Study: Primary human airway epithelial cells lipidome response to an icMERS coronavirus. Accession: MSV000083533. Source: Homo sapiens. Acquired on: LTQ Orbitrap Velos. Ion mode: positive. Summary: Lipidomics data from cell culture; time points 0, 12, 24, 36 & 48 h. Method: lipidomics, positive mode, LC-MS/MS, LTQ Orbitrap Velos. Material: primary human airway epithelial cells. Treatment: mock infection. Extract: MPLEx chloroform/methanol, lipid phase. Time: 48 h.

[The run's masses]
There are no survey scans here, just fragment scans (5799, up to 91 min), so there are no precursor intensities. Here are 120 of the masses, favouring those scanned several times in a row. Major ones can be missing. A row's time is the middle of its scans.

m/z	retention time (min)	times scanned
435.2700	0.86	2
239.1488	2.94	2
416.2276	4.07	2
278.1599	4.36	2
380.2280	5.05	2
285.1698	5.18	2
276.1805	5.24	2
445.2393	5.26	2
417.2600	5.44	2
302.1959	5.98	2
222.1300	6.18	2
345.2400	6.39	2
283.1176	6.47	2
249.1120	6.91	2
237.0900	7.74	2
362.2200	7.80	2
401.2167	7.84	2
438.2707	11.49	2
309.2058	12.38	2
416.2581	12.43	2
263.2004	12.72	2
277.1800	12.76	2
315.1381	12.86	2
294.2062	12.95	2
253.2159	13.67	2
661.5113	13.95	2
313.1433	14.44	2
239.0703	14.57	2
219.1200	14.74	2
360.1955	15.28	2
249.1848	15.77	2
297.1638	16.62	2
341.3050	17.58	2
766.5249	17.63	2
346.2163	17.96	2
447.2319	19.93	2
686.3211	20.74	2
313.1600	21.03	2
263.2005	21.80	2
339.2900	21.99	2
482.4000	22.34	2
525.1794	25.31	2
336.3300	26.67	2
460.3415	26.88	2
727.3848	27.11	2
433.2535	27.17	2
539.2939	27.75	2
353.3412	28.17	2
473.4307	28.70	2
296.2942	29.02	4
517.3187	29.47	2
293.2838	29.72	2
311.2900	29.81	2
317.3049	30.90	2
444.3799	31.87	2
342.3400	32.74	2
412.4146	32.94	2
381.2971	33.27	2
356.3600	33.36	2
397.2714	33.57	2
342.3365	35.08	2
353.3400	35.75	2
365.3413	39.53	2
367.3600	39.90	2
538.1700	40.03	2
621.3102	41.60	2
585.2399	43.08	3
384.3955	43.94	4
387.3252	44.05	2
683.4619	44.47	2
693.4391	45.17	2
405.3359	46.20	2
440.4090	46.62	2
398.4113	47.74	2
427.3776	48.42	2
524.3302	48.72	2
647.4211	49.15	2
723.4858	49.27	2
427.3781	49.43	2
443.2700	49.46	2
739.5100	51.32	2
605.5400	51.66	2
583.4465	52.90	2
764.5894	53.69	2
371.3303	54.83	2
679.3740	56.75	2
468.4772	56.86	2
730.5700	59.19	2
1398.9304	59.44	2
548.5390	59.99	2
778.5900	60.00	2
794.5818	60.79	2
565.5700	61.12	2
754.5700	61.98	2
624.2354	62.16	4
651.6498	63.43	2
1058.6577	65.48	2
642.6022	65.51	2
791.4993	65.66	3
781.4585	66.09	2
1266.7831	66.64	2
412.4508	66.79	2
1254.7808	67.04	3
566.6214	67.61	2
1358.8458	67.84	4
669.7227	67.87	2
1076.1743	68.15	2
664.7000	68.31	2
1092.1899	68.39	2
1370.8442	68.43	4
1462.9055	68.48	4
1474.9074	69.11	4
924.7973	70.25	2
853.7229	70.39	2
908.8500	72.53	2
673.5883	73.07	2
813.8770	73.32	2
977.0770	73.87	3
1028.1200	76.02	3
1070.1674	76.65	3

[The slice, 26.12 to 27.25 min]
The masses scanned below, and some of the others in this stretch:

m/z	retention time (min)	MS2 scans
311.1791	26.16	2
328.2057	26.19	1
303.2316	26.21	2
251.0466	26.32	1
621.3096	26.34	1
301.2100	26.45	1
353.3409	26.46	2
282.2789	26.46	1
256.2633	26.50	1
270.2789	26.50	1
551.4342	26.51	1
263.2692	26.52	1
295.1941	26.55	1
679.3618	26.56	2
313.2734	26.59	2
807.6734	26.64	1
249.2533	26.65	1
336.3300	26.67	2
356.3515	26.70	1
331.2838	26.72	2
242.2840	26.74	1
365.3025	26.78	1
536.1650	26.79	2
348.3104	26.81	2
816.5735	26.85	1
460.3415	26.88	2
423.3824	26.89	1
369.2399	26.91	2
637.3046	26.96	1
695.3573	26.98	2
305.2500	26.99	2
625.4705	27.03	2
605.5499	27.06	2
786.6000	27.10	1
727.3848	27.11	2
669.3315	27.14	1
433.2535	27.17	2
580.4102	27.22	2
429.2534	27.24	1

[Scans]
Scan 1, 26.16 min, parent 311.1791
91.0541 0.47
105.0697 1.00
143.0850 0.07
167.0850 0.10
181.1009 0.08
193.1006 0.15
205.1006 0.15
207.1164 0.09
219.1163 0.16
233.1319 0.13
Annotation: Precursor loses C6H6 to 233.1319. Ranked ion formulas (unconfirmed): C24H23+, score 0.88. Assuming C24H23+: peaks explained: 233.1319 C18H17+, 219.1163 C17H15+, 207.1164 C16H15+, 205.1006 C16H13+, 193.1006 C15H13+, 181.1009 C14H13+, 167.0850 C13H11+, 143.0850 C11H11+, 105.0697 C8H9+, 91.0541 C7H7+.

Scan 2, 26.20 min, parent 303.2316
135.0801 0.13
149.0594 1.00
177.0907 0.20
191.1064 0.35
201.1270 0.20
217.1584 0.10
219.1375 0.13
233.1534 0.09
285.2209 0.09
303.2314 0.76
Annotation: Ion formula C20H31O2+; adduct and structure open.
Peak assignments:
m/z 303.2314 C20H31O2+ (precursor)
m/z 285.2209 C20H29O+
m/z 233.1534 C15H21O2+
m/z 219.1375 C14H19O2+
m/z 217.1584 C15H21O+
m/z 201.1270 C14H17O+
m/z 191.1064 C12H15O2+
m/z 177.0907 C11H13O2+
m/z 149.0594 C9H9O2+
m/z 135.0801 C9H11O+

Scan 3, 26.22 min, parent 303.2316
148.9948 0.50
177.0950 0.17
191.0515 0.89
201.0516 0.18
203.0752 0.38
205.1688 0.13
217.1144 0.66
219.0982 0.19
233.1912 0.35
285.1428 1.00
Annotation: Ion formula C20H31O2+; adduct and structure open. This scan alone may not settle the call. Some main peaks are unassigned, so the spectrum may be mixed.

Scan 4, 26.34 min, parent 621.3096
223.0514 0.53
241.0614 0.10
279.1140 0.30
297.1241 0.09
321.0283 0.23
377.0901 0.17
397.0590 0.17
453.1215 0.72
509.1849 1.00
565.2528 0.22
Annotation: Likely formula C33H50O7P2 ([M+H]+, ion C33H51O7P2+).
Peak assignments:
m/z 509.1849 C25H35O7P2+
m/z 453.1215 C21H27O7P2+
m/z 397.0590 C17H19O7P2+
m/z 377.0901 C15H23O7P2+
m/z 321.0283 C11H15O7P2+
m/z 297.1241 C15H22O4P+
m/z 279.1140 C15H20O3P+
m/z 241.0614 C11H14O4P+
m/z 223.0514 C11H12O3P+

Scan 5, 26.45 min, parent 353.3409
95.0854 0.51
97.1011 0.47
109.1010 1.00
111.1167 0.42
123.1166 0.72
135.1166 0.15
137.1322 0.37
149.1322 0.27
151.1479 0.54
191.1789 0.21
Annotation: Likely formula C23H44O2 ([M+H]+, ion C23H45O2+).
Peak assignments:
m/z 191.1789 C14H23+
m/z 151.1479 C11H19+
m/z 149.1322 C11H17+
m/z 137.1322 C10H17+
m/z 135.1166 C10H15+
m/z 123.1166 C9H15+
m/z 111.1167 C8H15+
m/z 109.1010 C8H13+
m/z 97.1011 C7H13+
m/z 95.0854 C7H11+

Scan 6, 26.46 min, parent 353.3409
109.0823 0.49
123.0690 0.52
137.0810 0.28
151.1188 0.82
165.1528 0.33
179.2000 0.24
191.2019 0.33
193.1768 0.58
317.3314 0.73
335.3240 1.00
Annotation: Ion formula C23H45O2+; adduct and structure open. This scan alone may not settle the call. Some main peaks are unassigned, so the spectrum may be mixed.

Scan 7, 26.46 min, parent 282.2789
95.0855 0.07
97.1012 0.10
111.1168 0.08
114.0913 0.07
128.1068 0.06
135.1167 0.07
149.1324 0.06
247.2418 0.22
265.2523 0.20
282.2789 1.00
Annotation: FA 18:1 amide, C18H35NO, [M+H]+ (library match). (fatty acid amide).
Peak assignments:
m/z 282.2789 C18H36NO+ (precursor)
m/z 265.2523 C18H33O+
m/z 247.2418 C18H31+
m/z 149.1324 C11H17+
m/z 135.1167 C10H15+
m/z 128.1068 C7H14NO+
m/z 114.0913 C6H12NO+
m/z 111.1168 C8H15+
m/z 97.1012 C7H13+
m/z 95.0855 C7H11+

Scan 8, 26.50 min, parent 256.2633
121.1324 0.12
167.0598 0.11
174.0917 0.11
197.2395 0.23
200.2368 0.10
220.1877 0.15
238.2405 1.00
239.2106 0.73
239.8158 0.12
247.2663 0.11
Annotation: Best ion formula, uncertain: C16H34NO+. Some main peaks are unassigned, so the spectrum may be mixed.

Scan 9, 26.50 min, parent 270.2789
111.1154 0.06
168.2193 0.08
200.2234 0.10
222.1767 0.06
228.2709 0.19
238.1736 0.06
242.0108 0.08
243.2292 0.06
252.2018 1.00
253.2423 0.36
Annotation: Best ion formula, uncertain: C17H36NO+. Some main peaks are unassigned, so the spectrum may be mixed.

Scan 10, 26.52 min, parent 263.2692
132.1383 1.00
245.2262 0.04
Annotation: Best ion formula, uncertain: C14H35N2O2+.
Peak assignments:
m/z 132.1383 C7H18NO+

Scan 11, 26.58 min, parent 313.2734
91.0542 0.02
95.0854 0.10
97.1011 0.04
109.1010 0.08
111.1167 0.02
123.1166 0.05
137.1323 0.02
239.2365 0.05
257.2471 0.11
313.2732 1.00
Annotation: Probably MG 16:0, C19H38O4, as [M+H-H2O]+.
Peak assignments:
m/z 313.2732 C19H37O3+ (precursor)
m/z 257.2471 C16H33O2+
m/z 239.2365 C16H31O+
m/z 137.1323 C10H17+
m/z 123.1166 C9H15+
m/z 111.1167 C8H15+
m/z 109.1010 C8H13+
m/z 97.1011 C7H13+
m/z 95.0854 C7H11+
m/z 91.0542 C7H7+

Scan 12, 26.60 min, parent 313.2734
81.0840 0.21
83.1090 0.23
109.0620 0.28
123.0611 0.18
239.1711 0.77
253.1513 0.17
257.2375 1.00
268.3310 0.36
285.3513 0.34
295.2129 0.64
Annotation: Ion formula C19H37O3+; adduct and structure open. This scan alone may not settle the call. Some main peaks are unassigned, so the spectrum may be mixed.

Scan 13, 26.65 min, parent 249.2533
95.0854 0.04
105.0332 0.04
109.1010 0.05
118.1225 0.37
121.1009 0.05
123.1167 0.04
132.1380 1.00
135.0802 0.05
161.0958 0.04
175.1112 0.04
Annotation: By mass alone: 132.1380 C7H18NO+, 118.1225 C6H16NO+.

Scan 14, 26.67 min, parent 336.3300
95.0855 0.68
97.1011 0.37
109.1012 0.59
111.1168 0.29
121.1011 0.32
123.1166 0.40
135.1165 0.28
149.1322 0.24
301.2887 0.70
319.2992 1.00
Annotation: By mass alone: 135.1165 C10H15+, 123.1166 C9H15+, 121.1011 C9H13+, 111.1168 C8H15+, 109.1012 C8H13+, 97.1011 C7H13+, 95.0855 C7H11+.

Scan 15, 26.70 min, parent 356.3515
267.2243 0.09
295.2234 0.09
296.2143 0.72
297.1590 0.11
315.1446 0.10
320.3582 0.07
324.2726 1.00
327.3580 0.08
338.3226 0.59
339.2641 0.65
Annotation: Best ion formula, uncertain: C22H46NO2+. Some main peaks are unassigned, so the spectrum may be mixed.

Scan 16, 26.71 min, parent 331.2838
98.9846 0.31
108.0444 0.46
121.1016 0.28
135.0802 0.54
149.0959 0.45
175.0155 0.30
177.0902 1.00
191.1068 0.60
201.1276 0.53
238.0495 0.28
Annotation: Best ion formula, uncertain: C19H39O4+.

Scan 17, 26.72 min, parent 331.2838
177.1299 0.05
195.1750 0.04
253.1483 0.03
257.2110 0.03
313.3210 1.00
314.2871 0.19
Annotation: Best ion formula, uncertain: C19H39O4+. This scan alone may not settle the call. Some main peaks are unassigned, so the spectrum may be mixed.

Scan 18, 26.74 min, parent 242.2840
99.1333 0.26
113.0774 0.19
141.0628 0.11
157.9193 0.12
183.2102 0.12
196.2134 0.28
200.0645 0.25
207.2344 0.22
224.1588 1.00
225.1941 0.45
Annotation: Best ion formula, uncertain: C16H36N+. Some main peaks are unassigned, so the spectrum may be mixed.

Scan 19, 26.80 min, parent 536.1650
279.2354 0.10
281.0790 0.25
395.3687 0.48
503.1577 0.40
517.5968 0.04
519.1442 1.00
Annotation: Likely siloxane background ion. This scan alone may not settle the call.

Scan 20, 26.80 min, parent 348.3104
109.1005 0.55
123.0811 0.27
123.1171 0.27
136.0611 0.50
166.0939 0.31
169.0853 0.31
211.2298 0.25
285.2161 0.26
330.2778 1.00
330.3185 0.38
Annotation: Best ion formula, uncertain: C19H42NO4+.
Peak assignments:
m/z 136.0611 C4H10NO4+
m/z 123.1171 C9H15+
m/z 123.0811 C8H11O+
m/z 109.1005 C8H13+

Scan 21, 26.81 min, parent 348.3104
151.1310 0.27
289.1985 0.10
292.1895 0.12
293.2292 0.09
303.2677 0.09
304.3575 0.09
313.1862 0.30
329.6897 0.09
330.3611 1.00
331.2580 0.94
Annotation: Best ion formula, uncertain: C19H42NO4+. This scan alone may not settle the call. Some main peaks are unassigned, so the spectrum may be mixed.

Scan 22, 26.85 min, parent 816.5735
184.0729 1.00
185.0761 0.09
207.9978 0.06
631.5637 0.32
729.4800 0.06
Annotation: Fragments are those of a phosphatidylserine. Mass fits PS 38:2, C44H82NO10P, as [M+H]+.
Peak assignments:
m/z 631.5637 C41H75O4+

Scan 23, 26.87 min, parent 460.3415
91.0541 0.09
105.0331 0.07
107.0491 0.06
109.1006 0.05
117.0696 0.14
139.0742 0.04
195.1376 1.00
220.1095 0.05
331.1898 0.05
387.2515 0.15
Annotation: Ion formula C28H46NO4+; adduct and structure open.
Structure candidates for C28H42O4 [M+NH4]+, most likely first:
CC(C)(C)c1cc(OOc2cc(C(C)(C)C)c(O)c(C(C)(C)C)c2)cc(C(C)(C)C)c1O, p=0.21
none of these, p=0.79
Peak assignments:
m/z 387.2515 C24H35O4+
m/z 331.1898 C20H27O4+
m/z 195.1376 C12H19O2+
m/z 117.0696 C9H9+
m/z 109.1006 C8H13+
m/z 107.0491 C7H7O+
m/z 105.0331 C7H5O+
m/z 91.0541 C7H7+

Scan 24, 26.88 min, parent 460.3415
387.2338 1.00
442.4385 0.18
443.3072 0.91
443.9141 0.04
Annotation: Ion formula C28H46NO4+; adduct and structure open. This scan alone may not settle the call. Some main peaks are unassigned, so the spectrum may be mixed.

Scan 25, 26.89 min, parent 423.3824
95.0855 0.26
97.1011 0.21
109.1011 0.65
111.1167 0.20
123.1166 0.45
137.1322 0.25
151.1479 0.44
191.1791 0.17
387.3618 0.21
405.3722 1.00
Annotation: Ion formula C27H51O3+; adduct and structure open.
Peak assignments:
m/z 405.3722 C27H49O2+
m/z 387.3618 C27H47O+
m/z 191.1791 C14H23+
m/z 151.1479 C11H19+
m/z 137.1322 C10H17+
m/z 123.1166 C9H15+
m/z 111.1167 C8H15+
m/z 109.1011 C8H13+
m/z 97.1011 C7H13+
m/z 95.0855 C7H11+

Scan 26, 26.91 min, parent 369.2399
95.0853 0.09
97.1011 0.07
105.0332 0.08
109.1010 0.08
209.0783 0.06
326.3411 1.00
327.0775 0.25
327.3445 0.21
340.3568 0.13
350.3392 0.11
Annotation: By mass alone: 109.1010 C8H13+, 97.1011 C7H13+, 95.0853 C7H11+.

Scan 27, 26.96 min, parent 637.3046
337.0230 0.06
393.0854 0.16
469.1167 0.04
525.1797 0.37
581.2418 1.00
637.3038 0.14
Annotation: Precursor loses C4H8 to 581.2418. Ranked ion formulas (unconfirmed): C27H50NaO15+, score 0.55. Top candidate: [M+Na]+ of C27H50O15. Assuming C27H50NaO15+: fragments: 581.2418 C23H42NaO15+, 525.1797 C19H34NaO15+, 393.0854 C11H21O15+.

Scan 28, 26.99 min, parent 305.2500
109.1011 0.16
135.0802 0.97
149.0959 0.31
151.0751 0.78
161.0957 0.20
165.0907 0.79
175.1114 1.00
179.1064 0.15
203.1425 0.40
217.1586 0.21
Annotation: Not annotated.

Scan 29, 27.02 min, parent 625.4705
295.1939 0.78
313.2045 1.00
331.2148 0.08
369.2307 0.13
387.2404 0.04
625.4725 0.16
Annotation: Ranked ion formulas (unconfirmed): C33H71O6P2+, score 0.61. Top candidate: [M+H]+ of C33H70O6P2. Assuming C33H71O6P2+: fragment formulas: 369.2307 C17H39O4P2+, 331.2148 C14H37O4P2+, 313.2045 C14H35O3P2+.

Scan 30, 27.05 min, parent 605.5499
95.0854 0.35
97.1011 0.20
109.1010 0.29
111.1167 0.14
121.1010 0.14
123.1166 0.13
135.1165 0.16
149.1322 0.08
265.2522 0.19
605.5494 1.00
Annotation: Ion formula C39H73O4+; adduct and structure open. Likely class: Glycerolipids.
Peak assignments:
m/z 605.5494 C39H73O4+ (precursor)
m/z 265.2522 C18H33O+
m/z 149.1322 C11H17+
m/z 135.1165 C10H15+
m/z 123.1166 C9H15+
m/z 121.1010 C9H13+
m/z 111.1167 C8H15+
m/z 109.1010 C8H13+
m/z 97.1011 C7H13+
m/z 95.0854 C7H11+

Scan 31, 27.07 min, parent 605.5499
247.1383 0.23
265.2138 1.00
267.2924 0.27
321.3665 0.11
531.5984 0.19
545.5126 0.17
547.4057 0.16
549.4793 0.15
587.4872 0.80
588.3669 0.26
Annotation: Ion formula C39H73O4+; adduct and structure open. This scan alone may not settle the call.

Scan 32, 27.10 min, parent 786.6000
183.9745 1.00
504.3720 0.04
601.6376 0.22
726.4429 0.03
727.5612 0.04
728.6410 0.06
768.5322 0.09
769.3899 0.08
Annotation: Best ion formula, uncertain: C44H85NO8P+. Some main peaks are unassigned, so the spectrum may be mixed.

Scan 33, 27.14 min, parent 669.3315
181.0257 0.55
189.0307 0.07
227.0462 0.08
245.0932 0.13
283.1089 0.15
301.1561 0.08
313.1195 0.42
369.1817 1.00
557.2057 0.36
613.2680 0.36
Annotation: Precursor loses C4H8 to 613.2680. Ranked ion formulas (unconfirmed): C41H46N2NaO5+, score 0.10.

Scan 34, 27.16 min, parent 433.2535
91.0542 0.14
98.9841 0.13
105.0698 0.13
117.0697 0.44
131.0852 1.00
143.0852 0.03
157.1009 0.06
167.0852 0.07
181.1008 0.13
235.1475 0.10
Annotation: By mass alone: 157.1009 C12H13+, 131.0852 C10H11+, 117.0697 C9H9+, 105.0698 C8H9+, 91.0542 C7H7+. Ranked ion formulas (unconfirmed): C20H37N2O8+, score 0.33.

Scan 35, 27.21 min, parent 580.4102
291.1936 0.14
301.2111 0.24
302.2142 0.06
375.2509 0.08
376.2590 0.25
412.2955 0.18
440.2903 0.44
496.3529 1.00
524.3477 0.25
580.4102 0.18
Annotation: Best ion formula, uncertain: C35H54N3O4+.
Peak assignments:
m/z 580.4102 C35H54N3O4+ (precursor)
m/z 524.3477 C31H46N3O4+
m/z 496.3529 C30H46N3O3+
m/z 440.2903 C26H38N3O3+
m/z 412.2955 C25H38N3O2+
m/z 376.2590 C21H34N3O3+
m/z 301.2111 C15H29N2O4+

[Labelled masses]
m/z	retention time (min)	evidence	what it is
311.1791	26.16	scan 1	unlabelled
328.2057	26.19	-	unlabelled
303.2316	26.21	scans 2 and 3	C20H31O2+
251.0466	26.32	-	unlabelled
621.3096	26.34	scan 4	probably C33H50O7P2 [M+H]+
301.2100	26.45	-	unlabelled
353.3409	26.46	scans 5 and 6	probably C23H44O2 [M+H]+
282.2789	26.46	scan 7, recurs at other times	putatively FA 18:1 amide, C18H35NO [M+H]+, usually a lab contaminant (perhaps background, or a peak's tail)
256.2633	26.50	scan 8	tentatively C16H34NO+ (the spectrum may be mixed)
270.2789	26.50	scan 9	tentatively C17H36NO+ (the spectrum may be mixed)
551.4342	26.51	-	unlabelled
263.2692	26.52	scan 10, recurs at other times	tentatively C14H35N2O2+ (perhaps background, or a peak's tail)
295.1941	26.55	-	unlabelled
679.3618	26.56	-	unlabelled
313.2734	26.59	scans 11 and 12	likely MG 16:0, C19H38O4 [M+H-H2O]+
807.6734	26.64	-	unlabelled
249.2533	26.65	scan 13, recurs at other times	unlabelled (perhaps background, or a peak's tail)
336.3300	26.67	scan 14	unlabelled
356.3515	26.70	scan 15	tentatively C22H46NO2+ (the spectrum may be mixed)
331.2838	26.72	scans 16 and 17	tentatively C19H39O4+
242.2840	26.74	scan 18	tentatively C16H36N+ (the spectrum may be mixed)
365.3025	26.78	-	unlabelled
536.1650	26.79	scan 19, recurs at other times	probably a siloxane background ion (perhaps background, or a peak's tail)
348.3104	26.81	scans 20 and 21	tentatively C19H42NO4+
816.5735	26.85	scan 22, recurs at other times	PS 38:2, C44H82NO10P [M+H]+ (perhaps background, or a peak's tail)
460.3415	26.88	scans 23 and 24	C28H46NO4+
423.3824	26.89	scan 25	C27H51O3+
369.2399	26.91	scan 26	unlabelled
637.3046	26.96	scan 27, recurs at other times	unlabelled (perhaps background, or a peak's tail)
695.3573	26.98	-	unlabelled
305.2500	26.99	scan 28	unlabelled
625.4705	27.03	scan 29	unlabelled
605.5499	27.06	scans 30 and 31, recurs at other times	C39H73O4+ (perhaps background, or a peak's tail)
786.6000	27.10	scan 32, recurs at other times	tentatively C44H85NO8P+ (the spectrum may be mixed) (perhaps background, or a peak's tail)
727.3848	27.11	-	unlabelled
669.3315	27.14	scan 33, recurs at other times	unlabelled (perhaps background, or a peak's tail)
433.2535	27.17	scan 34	unlabelled
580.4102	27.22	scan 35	tentatively C35H54N3O4+
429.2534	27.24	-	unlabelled